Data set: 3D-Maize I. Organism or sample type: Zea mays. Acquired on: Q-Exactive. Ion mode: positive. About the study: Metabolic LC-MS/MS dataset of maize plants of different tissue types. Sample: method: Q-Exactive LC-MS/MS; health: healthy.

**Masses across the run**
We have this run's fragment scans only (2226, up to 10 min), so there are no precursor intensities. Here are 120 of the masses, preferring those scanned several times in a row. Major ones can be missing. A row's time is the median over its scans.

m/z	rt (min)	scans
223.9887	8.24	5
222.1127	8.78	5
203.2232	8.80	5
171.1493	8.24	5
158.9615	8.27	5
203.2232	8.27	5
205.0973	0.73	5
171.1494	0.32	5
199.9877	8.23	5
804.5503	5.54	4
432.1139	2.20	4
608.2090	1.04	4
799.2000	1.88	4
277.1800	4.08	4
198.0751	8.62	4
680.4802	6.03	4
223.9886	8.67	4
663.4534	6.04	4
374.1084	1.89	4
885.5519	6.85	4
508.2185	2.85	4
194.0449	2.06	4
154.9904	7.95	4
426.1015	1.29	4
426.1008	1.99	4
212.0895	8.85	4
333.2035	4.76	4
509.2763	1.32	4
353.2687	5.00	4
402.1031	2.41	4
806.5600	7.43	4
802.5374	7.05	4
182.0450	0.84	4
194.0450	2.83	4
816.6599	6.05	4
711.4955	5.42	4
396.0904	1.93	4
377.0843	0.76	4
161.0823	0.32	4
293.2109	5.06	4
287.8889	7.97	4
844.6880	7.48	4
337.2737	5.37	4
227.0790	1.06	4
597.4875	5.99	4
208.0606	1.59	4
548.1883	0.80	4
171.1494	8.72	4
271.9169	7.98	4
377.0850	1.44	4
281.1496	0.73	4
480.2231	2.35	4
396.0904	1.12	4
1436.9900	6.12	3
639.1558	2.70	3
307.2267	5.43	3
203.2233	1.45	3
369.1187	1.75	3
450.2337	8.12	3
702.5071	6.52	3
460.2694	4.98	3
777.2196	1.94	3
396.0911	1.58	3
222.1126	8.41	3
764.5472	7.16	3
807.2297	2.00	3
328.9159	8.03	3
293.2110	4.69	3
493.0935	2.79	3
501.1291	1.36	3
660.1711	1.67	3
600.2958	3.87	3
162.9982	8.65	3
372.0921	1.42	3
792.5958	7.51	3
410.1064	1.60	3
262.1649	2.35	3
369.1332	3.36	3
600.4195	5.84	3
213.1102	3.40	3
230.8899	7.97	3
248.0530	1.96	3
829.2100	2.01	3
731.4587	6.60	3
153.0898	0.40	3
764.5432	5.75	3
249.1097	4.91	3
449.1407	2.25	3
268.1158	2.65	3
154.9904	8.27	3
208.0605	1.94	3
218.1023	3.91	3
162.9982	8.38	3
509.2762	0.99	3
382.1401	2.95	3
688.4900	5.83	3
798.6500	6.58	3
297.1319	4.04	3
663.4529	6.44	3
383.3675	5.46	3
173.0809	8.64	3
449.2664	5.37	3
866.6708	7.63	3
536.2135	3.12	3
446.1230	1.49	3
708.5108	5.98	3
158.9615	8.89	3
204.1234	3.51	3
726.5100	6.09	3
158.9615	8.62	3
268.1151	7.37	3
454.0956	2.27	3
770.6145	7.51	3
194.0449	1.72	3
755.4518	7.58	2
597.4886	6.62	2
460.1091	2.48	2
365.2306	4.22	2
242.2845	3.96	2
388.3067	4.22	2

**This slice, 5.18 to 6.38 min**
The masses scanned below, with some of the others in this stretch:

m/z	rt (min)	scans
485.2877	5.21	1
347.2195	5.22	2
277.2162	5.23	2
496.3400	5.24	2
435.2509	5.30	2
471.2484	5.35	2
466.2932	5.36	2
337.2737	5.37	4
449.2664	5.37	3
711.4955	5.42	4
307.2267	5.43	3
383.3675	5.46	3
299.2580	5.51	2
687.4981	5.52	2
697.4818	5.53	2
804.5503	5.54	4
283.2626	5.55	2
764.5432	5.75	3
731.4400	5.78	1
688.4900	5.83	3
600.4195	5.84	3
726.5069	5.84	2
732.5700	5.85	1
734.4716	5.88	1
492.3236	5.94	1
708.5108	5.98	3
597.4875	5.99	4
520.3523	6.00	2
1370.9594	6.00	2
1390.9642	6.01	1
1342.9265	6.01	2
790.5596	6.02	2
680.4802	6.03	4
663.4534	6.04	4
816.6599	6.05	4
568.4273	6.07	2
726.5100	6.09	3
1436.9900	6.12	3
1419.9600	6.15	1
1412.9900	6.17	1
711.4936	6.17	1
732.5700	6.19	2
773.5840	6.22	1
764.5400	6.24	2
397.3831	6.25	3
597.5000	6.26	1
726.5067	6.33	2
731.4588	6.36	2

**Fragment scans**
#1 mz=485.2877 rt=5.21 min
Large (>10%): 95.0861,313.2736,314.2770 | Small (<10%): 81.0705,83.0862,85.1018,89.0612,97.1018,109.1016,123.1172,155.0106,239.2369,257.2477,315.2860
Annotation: C22H45O9P, [M+H]+: LPG 16:0 or an isomer (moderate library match). Belongs to lysophosphatidylglycerol.
Peaks:
- 109.1016: C8H13+
- 155.0106: C3H8O5P+
- 239.2369: C16H31O+
- 257.2477: C16H33O2+
- 313.2736: C19H37O3+

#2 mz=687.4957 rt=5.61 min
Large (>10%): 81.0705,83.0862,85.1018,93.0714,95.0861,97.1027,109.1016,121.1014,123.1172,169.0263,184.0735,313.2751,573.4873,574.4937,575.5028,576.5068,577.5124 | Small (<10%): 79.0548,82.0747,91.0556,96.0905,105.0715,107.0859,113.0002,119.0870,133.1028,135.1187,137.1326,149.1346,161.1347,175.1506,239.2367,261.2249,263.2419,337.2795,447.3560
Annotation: Formula candidates: C38H72O8P+ 0.82. The first would be C38H71O8P as [M+H]+. Assuming C38H72O8P+: peaks explained: 575.5028 C37H67O4+, 573.4873 C37H65O4+, 313.2751 C19H37O3+, 169.0263 C4H10O5P+, 137.1326 C10H17+, 123.1172 C9H15+, 121.1014 C9H13+, 113.0002 CH6O4P+, 109.1016 C8H13+, 107.0859 C8H11+, 95.0861 C7H11+, 85.1018 C6H13+, 83.0862 C6H11+, 81.0705 C6H9+, 79.0548 C6H7+. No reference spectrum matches.

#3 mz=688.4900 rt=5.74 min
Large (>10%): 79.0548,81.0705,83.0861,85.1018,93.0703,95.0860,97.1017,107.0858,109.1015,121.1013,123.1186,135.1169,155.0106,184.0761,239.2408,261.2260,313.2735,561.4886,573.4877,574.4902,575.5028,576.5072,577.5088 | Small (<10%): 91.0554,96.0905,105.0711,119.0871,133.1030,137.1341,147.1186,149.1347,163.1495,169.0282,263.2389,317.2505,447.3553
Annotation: The ion is C37H71NO8P+. Estimated probability 0.97. Class: Glycerophospholipids.
Peaks:
- 79.0548: C6H7+
- 81.0705: C6H9+
- 83.0861: C6H11+
- 85.1018: C6H13+
- 91.0554: C7H7+
- 93.0703: C7H9+
- 95.0860: C7H11+
- 97.1017: C7H13+
- 105.0711: C8H9+
- 107.0858: C8H11+
- 109.1015: C8H13+
- 121.1013: C9H13+
- 135.1169: C10H15+
- 155.0106: C3H8O5P+
- 184.0761: C12H10NO+
- 263.2389: C18H31O+
- 313.2735: C19H37O3+
- 561.4886: C36H65O4+

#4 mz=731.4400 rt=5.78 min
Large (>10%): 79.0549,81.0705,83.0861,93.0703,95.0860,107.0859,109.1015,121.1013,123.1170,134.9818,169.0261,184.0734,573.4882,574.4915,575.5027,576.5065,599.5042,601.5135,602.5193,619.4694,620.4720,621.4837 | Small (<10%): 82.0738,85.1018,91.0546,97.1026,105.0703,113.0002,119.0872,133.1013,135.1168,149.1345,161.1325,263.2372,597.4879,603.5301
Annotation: Small ions: 161.1325 C12H17+, 135.1168 C10H15+, 133.1013 C10H13+, 123.1170 C9H15+, 121.1013 C9H13+, 109.1015 C8H13+, 107.0859 C8H11+, 105.0703 C8H9+, 95.0860 C7H11+, 93.0703 C7H9+, 91.0546 C7H7+, 83.0861 C6H11+, 81.0705 C6H9+, 79.0549 C6H7+. Formula: undetermined. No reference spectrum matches.

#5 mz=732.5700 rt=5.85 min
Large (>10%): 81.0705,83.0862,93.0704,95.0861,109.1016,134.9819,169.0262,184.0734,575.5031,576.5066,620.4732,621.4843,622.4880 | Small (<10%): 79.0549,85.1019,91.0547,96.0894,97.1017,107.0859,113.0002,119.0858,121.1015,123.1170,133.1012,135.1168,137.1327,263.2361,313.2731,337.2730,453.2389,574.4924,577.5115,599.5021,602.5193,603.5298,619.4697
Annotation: Small ions: 123.1170 C9H15+, 121.1015 C9H13+, 109.1016 C8H13+, 107.0859 C8H11+, 97.1017 C7H13+, 95.0861 C7H11+, 93.0704 C7H9+, 85.1019 C6H13+, 83.0862 C6H11+, 81.0705 C6H9+, 79.0549 C6H7+. Formula: undetermined. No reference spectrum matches.

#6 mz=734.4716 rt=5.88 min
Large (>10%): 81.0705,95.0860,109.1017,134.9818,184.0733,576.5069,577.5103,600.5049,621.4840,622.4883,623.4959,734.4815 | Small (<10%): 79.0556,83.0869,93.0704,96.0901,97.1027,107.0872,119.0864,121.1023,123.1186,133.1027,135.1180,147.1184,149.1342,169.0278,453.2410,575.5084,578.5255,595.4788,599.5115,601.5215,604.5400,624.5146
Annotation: Small ions: 109.1017 C8H13+, 95.0860 C7H11+, 93.0704 C7H9+, 81.0705 C6H9+. Formula: undetermined. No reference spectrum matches.

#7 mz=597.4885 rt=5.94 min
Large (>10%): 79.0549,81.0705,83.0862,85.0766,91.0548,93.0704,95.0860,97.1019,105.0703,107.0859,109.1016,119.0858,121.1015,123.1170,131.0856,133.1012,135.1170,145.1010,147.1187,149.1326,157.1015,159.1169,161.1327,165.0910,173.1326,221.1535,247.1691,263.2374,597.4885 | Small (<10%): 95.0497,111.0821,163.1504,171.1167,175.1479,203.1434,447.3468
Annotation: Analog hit: DG 36:6 | [M+H-H2O]+ | delta +2.0157 | +H2. (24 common, 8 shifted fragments) That gives C39H65O4+. Reads as two more hydrogens (a reduced form). The formula is firmer than the structure.
Peaks:
- 79.0549: C6H7+
- 81.0705: C6H9+
- 83.0862: C6H11+
- 91.0548: C7H7+
- 93.0704: C7H9+
- 95.0497: C6H7O+
- 95.0860: C7H11+
- 97.1019: C7H13+
- 105.0703: C8H9+
- 107.0859: C8H11+
- 109.1016: C8H13+
- 119.0858: C9H11+
- 121.1015: C9H13+
- 123.1170: C9H15+
- 131.0856: C10H11+
- 133.1012: C10H13+
- 135.1170: C10H15+
- 145.1010: C11H13+
- 149.1326: C11H17+
- 159.1169: C12H15+
- 161.1327: C12H17+
- 165.0910: C10H13O2+
- 171.1167: C13H15+
- 173.1326: C13H17+
- 175.1479: C13H19+
- 203.1434: C14H19O+
- 221.1535: C14H21O2+
- 263.2374: C18H31O+
- 597.4885: precursor

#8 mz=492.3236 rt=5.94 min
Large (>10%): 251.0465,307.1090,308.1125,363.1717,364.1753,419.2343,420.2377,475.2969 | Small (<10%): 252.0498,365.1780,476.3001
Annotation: [M+NH4]+ of C28H43O4P; best candidate, uncertain: bis(2,4-ditert-butylphenyl) hydrogen phosphate, CC(C)(C)c1ccc(OP(=O)(O)Oc2ccc(C(C)(C)C)cc2C(C)(C)C)c(C(C)(C)C)c1. Estimated probability 0.64. Class: Organic phosphoric acids and derivatives.
Peaks:
- 251.0465: C12H12O4P+
- 307.1090: C16H20O4P+
- 363.1717: C20H28O4P+
- 419.2343: C24H36O4P+ (loss of C4H11N)
- 475.2969: C28H44O4P+ (loss of NH3)
Chance of each structure for C28H43O4P [M+NH4]+:
- 64% bis(2,4-ditert-butylphenyl) hydrogen phosphate, CC(C)(C)c1ccc(OP(=O)(O)Oc2ccc(C(C)(C)C)cc2C(C)(C)C)c(C(C)(C)C)c1
- 4% bis(2,6-ditert-butylphenyl) hydrogen phosphate, CC(C)(C)c1cccc(C(C)(C)C)c1OP(=O)(O)Oc1c(C(C)(C)C)cccc1C(C)(C)C
- 3% bis(3,5-ditert-butylphenyl) hydrogen phosphate, CC(C)(C)c1cc(OP(=O)(O)Oc2cc(C(C)(C)C)cc(C(C)(C)C)c2)cc(C(C)(C)C)c1
- 29% other

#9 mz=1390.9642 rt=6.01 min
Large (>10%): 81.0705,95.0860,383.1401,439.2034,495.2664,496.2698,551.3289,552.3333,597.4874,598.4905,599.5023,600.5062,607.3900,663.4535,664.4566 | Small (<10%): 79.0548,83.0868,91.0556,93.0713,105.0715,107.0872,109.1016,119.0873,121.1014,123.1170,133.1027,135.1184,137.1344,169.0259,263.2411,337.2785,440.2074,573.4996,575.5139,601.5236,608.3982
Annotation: Small ions: 123.1170 C9H15+, 121.1014 C9H13+, 109.1016 C8H13+, 95.0860 C7H11+, 81.0705 C6H9+, 79.0548 C6H7+. Formula: undetermined. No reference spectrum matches.

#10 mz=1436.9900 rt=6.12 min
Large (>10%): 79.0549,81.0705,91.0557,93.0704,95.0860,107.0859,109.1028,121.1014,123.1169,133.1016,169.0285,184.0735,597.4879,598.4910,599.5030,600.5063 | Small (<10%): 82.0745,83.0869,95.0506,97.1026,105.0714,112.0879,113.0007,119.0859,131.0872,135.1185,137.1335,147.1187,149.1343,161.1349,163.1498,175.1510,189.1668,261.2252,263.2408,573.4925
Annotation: Small ions: 133.1016 C10H13+, 123.1169 C9H15+, 121.1014 C9H13+, 119.0859 C9H11+, 107.0859 C8H11+, 95.0860 C7H11+, 93.0704 C7H9+, 81.0705 C6H9+, 79.0549 C6H7+. Formula: undetermined. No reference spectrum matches.

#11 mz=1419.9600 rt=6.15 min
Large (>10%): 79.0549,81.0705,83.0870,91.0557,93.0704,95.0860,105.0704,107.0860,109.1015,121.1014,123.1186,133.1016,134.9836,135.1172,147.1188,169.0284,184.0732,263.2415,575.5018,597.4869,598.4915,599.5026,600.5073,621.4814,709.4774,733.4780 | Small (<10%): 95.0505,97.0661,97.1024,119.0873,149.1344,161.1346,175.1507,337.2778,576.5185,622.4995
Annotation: Small ions: 135.1172 C10H15+, 133.1016 C10H13+, 121.1014 C9H13+, 109.1015 C8H13+, 107.0860 C8H11+, 105.0704 C8H9+, 95.0860 C7H11+, 93.0704 C7H9+, 81.0705 C6H9+, 79.0549 C6H7+. Formula: undetermined. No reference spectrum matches.

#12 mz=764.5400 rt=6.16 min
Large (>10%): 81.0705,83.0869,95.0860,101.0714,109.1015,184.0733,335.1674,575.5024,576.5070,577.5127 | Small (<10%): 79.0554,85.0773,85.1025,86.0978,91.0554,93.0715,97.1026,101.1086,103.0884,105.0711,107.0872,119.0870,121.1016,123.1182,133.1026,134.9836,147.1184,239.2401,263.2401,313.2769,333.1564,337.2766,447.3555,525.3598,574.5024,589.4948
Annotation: Small ions: 109.1015 C8H13+, 101.0714 C4H9N2O+, 95.0860 C7H11+, 81.0705 C6H9+. Formula: undetermined. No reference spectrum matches.

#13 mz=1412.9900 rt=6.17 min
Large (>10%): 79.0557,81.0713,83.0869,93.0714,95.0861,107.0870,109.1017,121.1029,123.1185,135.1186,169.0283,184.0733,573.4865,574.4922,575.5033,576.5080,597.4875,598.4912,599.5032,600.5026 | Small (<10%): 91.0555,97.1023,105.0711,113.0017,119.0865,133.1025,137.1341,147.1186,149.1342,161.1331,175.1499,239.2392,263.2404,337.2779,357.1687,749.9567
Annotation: Small ions: 161.1331 C12H17+, 119.0865 C9H11+, 109.1017 C8H13+, 95.0861 C7H11+. Formula: undetermined. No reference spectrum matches.

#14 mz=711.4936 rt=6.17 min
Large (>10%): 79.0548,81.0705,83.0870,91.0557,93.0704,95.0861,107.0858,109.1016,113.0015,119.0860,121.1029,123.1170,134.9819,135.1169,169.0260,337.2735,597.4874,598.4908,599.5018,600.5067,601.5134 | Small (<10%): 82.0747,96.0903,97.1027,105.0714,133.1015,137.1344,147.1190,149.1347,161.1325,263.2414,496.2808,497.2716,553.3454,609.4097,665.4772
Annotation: Ion formula probably C40H72O8P+. Estimated probability 0.76.
Peaks:
- 79.0548: C6H7+
- 81.0705: C6H9+
- 93.0704: C7H9+
- 95.0861: C7H11+
- 107.0858: C8H11+
- 109.1016: C8H13+
- 119.0860: C9H11+
- 123.1170: C9H15+
- 133.1015: C10H13+
- 135.1169: C10H15+
- 161.1325: C12H17+
- 169.0260: C4H10O5P+
- 337.2735: C21H37O3+
- 609.4097: C38H58O4P+

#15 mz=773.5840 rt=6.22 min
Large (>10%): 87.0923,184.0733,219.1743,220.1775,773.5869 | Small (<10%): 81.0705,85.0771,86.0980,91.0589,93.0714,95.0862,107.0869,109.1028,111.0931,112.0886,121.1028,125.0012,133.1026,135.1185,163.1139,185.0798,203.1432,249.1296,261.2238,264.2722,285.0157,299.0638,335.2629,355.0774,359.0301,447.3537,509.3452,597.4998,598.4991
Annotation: Tentatively the lipid PC 34:3 (C42H78NO8P, [M+NH4]+). This ion alone may not settle the call. Estimated probability 0.60.
Peaks:
- 81.0705: C6H9+
- 87.0923: C4H11N2+
- 95.0862: C7H11+
- 184.0733: C5H15NO4P+
- 203.1432: C14H19O+
- 219.1743: C15H23O+
- 597.4998: C31H70N2O6P+
- 773.5869: precursor

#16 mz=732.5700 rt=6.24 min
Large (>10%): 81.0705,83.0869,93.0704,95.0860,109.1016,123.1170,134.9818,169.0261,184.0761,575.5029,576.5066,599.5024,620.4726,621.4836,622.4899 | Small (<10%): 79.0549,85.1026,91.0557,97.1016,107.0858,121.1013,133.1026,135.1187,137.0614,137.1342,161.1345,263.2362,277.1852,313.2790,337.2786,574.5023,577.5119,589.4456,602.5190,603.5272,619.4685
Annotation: Small ions: 123.1170 C9H15+, 121.1013 C9H13+, 109.1016 C8H13+, 107.0858 C8H11+, 97.1016 C7H13+, 95.0860 C7H11+, 93.0704 C7H9+, 81.0705 C6H9+, 79.0549 C6H7+. Formula: undetermined. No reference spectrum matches.

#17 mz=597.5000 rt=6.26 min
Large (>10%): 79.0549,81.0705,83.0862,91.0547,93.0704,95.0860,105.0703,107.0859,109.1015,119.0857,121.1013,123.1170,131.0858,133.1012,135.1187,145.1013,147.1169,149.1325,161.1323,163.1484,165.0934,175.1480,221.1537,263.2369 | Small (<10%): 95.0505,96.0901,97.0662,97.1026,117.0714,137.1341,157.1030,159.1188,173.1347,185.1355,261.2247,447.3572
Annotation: Small ions: 163.1484 C12H19+, 149.1325 C11H17+, 147.1169 C11H15+, 145.1013 C11H13+, 133.1012 C10H13+, 131.0858 C10H11+, 123.1170 C9H15+, 121.1013 C9H13+, 119.0857 C9H11+, 109.1015 C8H13+, 107.0859 C8H11+, 105.0703 C8H9+, 95.0860 C7H11+, 93.0704 C7H9+, 91.0547 C7H7+, 83.0862 C6H11+, 81.0705 C6H9+, 79.0549 C6H7+. Formula candidates: C38H65N2O3+ 0.48. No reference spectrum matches.

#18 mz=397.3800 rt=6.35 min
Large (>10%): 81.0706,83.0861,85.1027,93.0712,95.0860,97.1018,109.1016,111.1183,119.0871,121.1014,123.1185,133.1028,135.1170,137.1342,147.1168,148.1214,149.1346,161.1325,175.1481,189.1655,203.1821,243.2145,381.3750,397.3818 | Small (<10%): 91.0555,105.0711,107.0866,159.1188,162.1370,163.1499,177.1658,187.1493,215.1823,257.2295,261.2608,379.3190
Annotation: Small ions: 161.1325 C12H17+, 147.1168 C11H15+, 135.1170 C10H15+, 121.1014 C9H13+, 109.1016 C8H13+, 97.1018 C7H13+, 95.0860 C7H11+, 83.0861 C6H11+, 81.0706 C6H9+. Formula candidates: C24H49N2O2+ 0.41. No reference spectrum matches.

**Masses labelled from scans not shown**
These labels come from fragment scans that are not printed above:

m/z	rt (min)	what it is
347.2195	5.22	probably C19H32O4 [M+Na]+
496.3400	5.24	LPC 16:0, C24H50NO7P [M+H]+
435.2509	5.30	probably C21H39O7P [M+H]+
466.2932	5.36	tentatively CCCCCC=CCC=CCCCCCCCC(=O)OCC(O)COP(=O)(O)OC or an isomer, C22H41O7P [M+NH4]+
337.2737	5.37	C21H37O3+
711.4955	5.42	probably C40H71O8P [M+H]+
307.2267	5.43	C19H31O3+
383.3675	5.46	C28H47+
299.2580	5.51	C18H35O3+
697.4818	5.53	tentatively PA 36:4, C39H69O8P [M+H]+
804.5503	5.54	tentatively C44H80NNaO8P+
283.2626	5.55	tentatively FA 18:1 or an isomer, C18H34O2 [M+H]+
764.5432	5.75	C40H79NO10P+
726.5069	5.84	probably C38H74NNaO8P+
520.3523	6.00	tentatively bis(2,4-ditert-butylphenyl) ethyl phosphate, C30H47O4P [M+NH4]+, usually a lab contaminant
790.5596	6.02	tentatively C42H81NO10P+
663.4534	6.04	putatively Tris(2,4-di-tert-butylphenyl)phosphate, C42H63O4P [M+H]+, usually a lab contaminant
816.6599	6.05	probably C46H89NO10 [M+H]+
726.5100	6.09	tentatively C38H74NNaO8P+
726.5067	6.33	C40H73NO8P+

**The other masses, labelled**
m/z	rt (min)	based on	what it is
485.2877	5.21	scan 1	tentatively LPG 16:0 or an isomer, C22H45O9P [M+H]+
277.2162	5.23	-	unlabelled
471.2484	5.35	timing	probably [M+Na]+ of the molecule that gives 466.2932 (tentatively CCCCCC=CCC=CCCCCCCCC(=O)OCC(O)COP(=O)(O)OC or an isomer)
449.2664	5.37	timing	probably [M+H]+ of the molecule that gives 466.2932 (tentatively CCCCCC=CCC=CCCCCCCCC(=O)OCC(O)COP(=O)(O)OC or an isomer)
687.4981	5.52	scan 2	unlabelled
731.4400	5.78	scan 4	unlabelled
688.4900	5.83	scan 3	C37H71NO8P+
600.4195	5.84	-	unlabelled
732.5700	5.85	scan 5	unlabelled
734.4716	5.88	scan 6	unlabelled
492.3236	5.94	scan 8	tentatively bis(2,4-ditert-butylphenyl) hydrogen phosphate, C28H43O4P [M+NH4]+, usually a lab contaminant
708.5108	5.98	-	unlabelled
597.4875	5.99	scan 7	C39H65O4+
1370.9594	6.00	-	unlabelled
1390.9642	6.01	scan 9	unlabelled
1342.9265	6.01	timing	probably [2M+NH4]+ of the molecule that gives 663.4534 (putatively Tris(2,4-di-tert-butylphenyl)phosphate), usually a lab contaminant
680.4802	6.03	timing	probably [M+NH4]+ of the molecule that gives 663.4534 (putatively Tris(2,4-di-tert-butylphenyl)phosphate), usually a lab contaminant
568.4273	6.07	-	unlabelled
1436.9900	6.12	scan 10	unlabelled
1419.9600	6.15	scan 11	unlabelled
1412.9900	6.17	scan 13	unlabelled
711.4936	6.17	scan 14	tentatively C40H72O8P+
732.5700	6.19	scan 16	unlabelled
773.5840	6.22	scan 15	tentatively PC 34:3, C42H78NO8P [M+NH4]+
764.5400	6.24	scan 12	unlabelled
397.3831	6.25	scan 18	unlabelled
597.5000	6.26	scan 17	unlabelled
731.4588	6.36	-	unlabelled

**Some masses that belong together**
- At 5.36 min, 3 masses probably come from one molecule, tentatively CCCCCC=CCC=CCCCCCCCC(=O)OCC(O)COP(=O)(O)OC or an isomer (C22H41O7P): 466.2932 [M+NH4]+, 449.2664 [M+H]+ and 471.2484 [M+Na]+.
- At 6.04 min, 3 masses probably come from one molecule, putatively Tris(2,4-di-tert-butylphenyl)phosphate (C42H63O4P), usually a lab contaminant: 663.4534 [M+H]+, 680.4802 [M+NH4]+ and 1342.9265 [2M+NH4]+.